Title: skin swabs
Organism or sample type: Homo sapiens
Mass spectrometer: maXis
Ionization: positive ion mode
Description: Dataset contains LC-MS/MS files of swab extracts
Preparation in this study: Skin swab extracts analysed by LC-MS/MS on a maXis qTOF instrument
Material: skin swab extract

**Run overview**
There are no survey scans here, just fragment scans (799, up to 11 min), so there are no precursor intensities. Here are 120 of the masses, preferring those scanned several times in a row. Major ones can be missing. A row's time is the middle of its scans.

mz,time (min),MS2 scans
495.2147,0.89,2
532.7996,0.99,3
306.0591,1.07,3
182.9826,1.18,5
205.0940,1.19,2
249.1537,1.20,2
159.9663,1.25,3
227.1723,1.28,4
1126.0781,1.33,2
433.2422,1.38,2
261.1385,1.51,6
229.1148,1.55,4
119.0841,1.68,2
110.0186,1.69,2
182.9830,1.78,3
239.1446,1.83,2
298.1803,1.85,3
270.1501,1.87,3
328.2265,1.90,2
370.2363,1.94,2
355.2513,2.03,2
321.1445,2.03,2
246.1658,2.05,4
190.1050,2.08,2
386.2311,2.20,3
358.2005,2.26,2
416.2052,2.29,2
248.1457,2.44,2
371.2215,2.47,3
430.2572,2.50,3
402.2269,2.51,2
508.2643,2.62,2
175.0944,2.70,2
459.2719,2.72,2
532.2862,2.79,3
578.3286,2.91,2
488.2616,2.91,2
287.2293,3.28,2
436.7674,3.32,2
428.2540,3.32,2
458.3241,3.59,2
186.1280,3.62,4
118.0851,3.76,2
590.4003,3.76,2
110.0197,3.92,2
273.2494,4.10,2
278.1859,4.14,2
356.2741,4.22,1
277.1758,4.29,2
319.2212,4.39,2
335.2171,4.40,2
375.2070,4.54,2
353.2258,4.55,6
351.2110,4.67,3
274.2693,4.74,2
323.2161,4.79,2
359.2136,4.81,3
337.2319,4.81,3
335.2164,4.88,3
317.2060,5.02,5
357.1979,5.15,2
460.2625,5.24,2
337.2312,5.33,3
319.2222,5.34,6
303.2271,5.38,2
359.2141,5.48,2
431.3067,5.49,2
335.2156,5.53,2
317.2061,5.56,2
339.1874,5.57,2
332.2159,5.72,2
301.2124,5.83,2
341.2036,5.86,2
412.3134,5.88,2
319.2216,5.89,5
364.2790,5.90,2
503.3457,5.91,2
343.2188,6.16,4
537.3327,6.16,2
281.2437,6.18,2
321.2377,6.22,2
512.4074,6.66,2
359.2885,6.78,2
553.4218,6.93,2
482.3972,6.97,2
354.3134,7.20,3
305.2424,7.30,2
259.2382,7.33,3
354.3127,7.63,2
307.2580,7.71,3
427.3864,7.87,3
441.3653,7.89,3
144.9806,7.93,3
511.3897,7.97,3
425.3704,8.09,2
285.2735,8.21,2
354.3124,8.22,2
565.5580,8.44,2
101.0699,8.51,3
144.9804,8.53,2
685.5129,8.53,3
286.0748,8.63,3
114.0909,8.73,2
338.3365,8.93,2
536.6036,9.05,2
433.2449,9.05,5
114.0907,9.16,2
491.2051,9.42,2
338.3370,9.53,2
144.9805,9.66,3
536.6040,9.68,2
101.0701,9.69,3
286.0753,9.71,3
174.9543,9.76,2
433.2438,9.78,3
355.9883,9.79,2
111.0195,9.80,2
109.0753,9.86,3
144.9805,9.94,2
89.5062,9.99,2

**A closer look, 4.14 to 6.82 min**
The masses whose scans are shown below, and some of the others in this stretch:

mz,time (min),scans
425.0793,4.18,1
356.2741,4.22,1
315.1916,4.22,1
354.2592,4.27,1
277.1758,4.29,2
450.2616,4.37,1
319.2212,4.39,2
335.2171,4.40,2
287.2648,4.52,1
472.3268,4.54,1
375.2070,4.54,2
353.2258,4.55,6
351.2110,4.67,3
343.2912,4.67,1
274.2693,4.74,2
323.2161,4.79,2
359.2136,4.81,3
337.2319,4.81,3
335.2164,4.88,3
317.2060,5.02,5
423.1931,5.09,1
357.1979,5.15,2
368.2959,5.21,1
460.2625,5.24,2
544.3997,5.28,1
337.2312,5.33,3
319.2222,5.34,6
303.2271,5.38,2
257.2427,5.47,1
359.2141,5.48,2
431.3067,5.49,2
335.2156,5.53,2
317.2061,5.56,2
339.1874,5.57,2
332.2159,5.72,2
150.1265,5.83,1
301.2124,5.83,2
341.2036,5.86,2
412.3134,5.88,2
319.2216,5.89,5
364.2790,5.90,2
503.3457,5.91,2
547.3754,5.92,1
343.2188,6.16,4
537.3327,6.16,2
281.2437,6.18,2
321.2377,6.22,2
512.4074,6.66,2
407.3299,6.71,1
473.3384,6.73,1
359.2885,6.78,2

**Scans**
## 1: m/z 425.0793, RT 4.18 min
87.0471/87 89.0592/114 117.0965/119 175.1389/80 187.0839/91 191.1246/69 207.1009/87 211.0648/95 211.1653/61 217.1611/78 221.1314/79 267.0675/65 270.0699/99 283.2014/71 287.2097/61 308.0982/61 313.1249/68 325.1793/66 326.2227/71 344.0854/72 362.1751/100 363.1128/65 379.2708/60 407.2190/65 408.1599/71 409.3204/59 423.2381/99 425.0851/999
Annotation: Ion formula probably C20H18NaO9+. This ion alone may not settle the call.

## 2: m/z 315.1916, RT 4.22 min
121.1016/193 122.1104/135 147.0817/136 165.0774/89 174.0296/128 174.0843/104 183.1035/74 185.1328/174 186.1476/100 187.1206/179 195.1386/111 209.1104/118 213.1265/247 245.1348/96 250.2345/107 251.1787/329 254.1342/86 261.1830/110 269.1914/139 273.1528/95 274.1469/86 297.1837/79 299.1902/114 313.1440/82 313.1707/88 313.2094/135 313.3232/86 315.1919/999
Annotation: Ion formula probably C20H27O3+. This scan alone may not settle the call. Estimated probability 0.76.
Assigned peaks:
- 315.1919 C20H27O3+ precursor
- 297.1837 C20H25O2+ (H2O lost)
- 269.1914 C19H25O+ (CH2O2 lost)
- 261.1830 C17H25O2+ (C3H2O lost)
- 251.1787 C19H23+ (CH2O2 + H2O lost)
- 245.1348 C19H17+
- 213.1265 C15H17O+
- 195.1386 C12H19O2+
- 185.1328 C14H17+
- 183.1035 C10H15O3+
- 147.0817 C10H11O+
- 121.1016 C9H13+

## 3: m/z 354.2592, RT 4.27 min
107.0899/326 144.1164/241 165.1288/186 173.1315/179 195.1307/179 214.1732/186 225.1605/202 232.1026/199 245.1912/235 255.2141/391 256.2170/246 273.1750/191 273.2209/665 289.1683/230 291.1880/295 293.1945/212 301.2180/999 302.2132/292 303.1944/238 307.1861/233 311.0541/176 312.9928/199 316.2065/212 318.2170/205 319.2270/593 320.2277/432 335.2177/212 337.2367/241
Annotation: The ion is C20H36NO4+. This scan alone may not settle the call. Much of the strong signal is not assigned to this ion.

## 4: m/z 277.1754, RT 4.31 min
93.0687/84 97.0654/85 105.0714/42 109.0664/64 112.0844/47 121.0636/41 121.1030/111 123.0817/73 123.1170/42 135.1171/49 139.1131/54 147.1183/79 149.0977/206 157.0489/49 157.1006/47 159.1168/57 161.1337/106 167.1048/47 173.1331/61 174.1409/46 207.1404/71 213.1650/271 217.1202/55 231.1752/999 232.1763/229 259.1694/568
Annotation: Small ions: 139.1131 C9H15O+.

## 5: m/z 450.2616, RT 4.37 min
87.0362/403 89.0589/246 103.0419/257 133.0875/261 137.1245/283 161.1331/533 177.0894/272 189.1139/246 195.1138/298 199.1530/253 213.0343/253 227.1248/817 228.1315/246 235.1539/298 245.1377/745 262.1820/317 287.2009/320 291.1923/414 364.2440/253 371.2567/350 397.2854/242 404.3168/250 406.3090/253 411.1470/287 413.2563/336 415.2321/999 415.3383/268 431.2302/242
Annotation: Small ions: 89.0589 C4H9O2+. Often a marker: 89.0589 (polyethylene glycol unit); isomers are possible.

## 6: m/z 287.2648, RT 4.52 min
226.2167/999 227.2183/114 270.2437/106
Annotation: C16H35N2O2+; most likely C16H34N2O2 as [M+H]+. No structure assigned. Estimated probability 0.99.
Assigned peaks:
- 270.2437 C16H32NO2+ (NH3 lost)
- 226.2167 C14H28NO+ (C2H7NO lost)
Candidates for C16H34N2O2 [M+H]+, with the chance of each:
- N-[2-(2-hydroxyethylamino)ethyl]dodecanamide, CCCCCCCCCCCC(=O)NCCNCCO, p=47%
- N-(2-aminoethyl)-N-(2-hydroxyethyl)dodecanamide, CCCCCCCCCCCC(=O)N(CCN)CCO, p=5%
- none of these, p=48%

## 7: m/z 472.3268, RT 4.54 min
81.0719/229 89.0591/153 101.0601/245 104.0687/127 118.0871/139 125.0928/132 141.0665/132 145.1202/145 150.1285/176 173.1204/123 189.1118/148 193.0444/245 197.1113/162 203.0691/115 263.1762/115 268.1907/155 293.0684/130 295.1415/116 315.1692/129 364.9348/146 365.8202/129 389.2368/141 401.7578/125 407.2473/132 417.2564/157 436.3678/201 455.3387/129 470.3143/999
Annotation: Small ions: 150.1285 C10H16N+, 118.0871 C5H12NO2+, 104.0687 C4H10NO2+, 89.0591 C4H9O2+. Often a marker: 89.0591 (polyethylene glycol unit); isomers are possible.

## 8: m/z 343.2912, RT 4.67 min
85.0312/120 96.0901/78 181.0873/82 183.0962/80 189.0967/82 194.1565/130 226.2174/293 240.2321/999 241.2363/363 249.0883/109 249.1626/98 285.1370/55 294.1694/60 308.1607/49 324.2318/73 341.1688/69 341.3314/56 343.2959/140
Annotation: The ion is C19H39N2O3+. Estimated probability 0.93.
Assigned peaks:
- 343.2959 C19H39N2O3+ precursor
- 240.2321 C15H30NO+
- 226.2174 C14H28NO+
- 181.0873 C10H13O3+

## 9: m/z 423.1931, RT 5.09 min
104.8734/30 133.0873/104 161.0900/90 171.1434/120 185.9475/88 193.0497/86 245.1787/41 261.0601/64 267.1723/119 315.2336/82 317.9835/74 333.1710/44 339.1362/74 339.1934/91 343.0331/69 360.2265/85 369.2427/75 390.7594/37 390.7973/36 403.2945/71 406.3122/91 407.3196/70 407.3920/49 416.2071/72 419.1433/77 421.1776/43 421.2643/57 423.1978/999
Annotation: Ion formula probably C20H32NaO8+. This ion alone may not settle the call.

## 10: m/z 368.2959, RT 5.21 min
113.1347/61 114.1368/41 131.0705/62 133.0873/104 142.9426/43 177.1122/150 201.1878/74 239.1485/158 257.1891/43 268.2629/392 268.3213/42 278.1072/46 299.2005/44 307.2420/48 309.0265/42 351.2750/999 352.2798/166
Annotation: Ion formula probably C18H42NO6+. This scan alone may not settle the call. Estimated probability 0.83.
Assigned peaks:
- 351.2750 C18H39O6+ (NH3 lost)
- 268.2629 C17H34NO+
- 239.1485 C10H23O6+
- 177.1122 C8H17O4+
- 133.0873 C6H13O3+
- 131.0705 C6H11O3+

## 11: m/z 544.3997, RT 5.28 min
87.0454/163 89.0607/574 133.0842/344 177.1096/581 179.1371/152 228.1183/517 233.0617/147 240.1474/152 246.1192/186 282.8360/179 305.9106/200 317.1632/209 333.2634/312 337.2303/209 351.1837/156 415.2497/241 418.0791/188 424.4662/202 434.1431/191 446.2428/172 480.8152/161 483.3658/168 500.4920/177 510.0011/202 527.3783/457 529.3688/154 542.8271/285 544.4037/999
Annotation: Small ions: 89.0607 C4H9O2+, 87.0454 C4H7O2+. Often a marker: 89.0607 (polyethylene glycol unit); isomers are possible.

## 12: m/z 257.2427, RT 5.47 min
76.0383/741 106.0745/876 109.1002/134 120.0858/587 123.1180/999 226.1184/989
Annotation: No annotation.

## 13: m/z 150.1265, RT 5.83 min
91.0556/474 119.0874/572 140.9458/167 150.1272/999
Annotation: Ion formula probably C10H16N+.

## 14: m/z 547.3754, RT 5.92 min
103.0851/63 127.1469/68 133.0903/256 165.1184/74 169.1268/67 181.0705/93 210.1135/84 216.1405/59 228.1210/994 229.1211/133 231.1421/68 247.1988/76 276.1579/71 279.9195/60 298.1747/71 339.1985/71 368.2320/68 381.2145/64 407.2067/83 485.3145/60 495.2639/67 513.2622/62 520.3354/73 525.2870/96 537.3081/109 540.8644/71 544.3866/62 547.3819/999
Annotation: Small ions: 127.1469 C9H19+, 103.0851 C4H11N2O+.

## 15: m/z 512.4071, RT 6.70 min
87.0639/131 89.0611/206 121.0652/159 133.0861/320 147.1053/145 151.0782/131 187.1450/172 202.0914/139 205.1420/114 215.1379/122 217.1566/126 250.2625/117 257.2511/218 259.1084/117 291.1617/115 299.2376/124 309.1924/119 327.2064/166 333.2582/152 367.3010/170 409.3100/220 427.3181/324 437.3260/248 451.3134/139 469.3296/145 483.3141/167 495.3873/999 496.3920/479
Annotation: Ion formula probably C33H54NO3+. This scan alone may not settle the call. Estimated probability 0.73.
Assigned peaks:
- 495.3873 C33H51O3+ (NH3 lost)
- 427.3181 C28H43O3+ (C5H11N lost)
- 409.3100 C28H41O2+
- 367.3010 C26H39O+
- 299.2376 C21H31O+
- 217.1566 C15H21O+
- 121.0652 C8H9O+

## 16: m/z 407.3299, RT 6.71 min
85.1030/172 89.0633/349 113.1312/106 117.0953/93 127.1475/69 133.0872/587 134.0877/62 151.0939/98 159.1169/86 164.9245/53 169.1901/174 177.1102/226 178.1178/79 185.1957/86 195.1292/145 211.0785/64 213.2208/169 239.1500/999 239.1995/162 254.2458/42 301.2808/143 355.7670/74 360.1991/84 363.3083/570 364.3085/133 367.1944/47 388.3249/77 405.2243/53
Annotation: Small ions: 127.1475 C9H19+, 113.1312 C8H17+, 85.1030 C6H13+.

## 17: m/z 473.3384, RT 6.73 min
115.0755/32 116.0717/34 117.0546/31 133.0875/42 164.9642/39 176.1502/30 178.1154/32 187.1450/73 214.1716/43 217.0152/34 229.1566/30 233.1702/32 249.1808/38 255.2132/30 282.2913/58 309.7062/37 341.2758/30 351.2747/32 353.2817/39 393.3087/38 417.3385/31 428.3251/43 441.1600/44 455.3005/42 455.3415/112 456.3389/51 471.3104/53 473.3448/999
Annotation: Ion formula probably C24H50NaO7+. This ion alone may not settle the call.

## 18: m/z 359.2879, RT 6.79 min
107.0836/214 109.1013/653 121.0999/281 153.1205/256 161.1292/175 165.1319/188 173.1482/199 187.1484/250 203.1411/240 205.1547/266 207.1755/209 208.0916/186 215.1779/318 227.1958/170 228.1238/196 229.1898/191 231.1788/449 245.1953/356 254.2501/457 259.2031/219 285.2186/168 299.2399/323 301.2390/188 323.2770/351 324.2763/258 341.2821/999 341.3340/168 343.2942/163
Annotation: Formula candidates: C19H39N2O4+ 0.19.

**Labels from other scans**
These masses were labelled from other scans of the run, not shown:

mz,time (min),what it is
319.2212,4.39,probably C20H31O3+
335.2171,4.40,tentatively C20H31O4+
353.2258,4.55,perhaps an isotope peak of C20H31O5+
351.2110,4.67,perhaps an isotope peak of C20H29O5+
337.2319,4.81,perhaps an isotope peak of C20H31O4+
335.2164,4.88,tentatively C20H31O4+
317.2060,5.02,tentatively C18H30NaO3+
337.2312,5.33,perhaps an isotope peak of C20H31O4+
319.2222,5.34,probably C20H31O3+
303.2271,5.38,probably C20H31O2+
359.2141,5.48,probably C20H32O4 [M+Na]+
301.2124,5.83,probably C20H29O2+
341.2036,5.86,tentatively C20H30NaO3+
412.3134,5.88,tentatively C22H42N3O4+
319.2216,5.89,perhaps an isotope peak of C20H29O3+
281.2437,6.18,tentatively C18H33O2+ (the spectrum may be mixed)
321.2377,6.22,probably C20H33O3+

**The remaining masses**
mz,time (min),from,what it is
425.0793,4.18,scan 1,tentatively C20H18NaO9+
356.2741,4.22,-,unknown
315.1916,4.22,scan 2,tentatively C20H27O3+
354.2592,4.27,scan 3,probably C20H36NO4+ (the spectrum may be mixed)
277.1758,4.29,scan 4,unknown
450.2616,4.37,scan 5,unknown
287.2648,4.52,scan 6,probably C16H34N2O2 [M+H]+
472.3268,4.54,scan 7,unknown
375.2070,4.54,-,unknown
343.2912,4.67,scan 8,C19H39N2O3+
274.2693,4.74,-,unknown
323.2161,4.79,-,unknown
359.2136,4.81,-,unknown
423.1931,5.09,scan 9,tentatively C20H32NaO8+
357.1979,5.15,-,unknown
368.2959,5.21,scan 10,tentatively C18H42NO6+
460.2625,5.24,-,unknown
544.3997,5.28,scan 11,unknown
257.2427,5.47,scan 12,unknown
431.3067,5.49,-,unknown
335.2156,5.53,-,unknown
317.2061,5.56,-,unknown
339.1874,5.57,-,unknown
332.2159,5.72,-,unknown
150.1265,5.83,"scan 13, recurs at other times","tentatively C10H16N+ (perhaps background, or a peak's tail)"
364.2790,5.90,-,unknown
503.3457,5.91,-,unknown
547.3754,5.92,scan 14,unknown
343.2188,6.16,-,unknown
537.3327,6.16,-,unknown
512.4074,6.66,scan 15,tentatively C33H54NO3+
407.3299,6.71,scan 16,unknown
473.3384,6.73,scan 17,tentatively C24H50NaO7+
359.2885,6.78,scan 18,unknown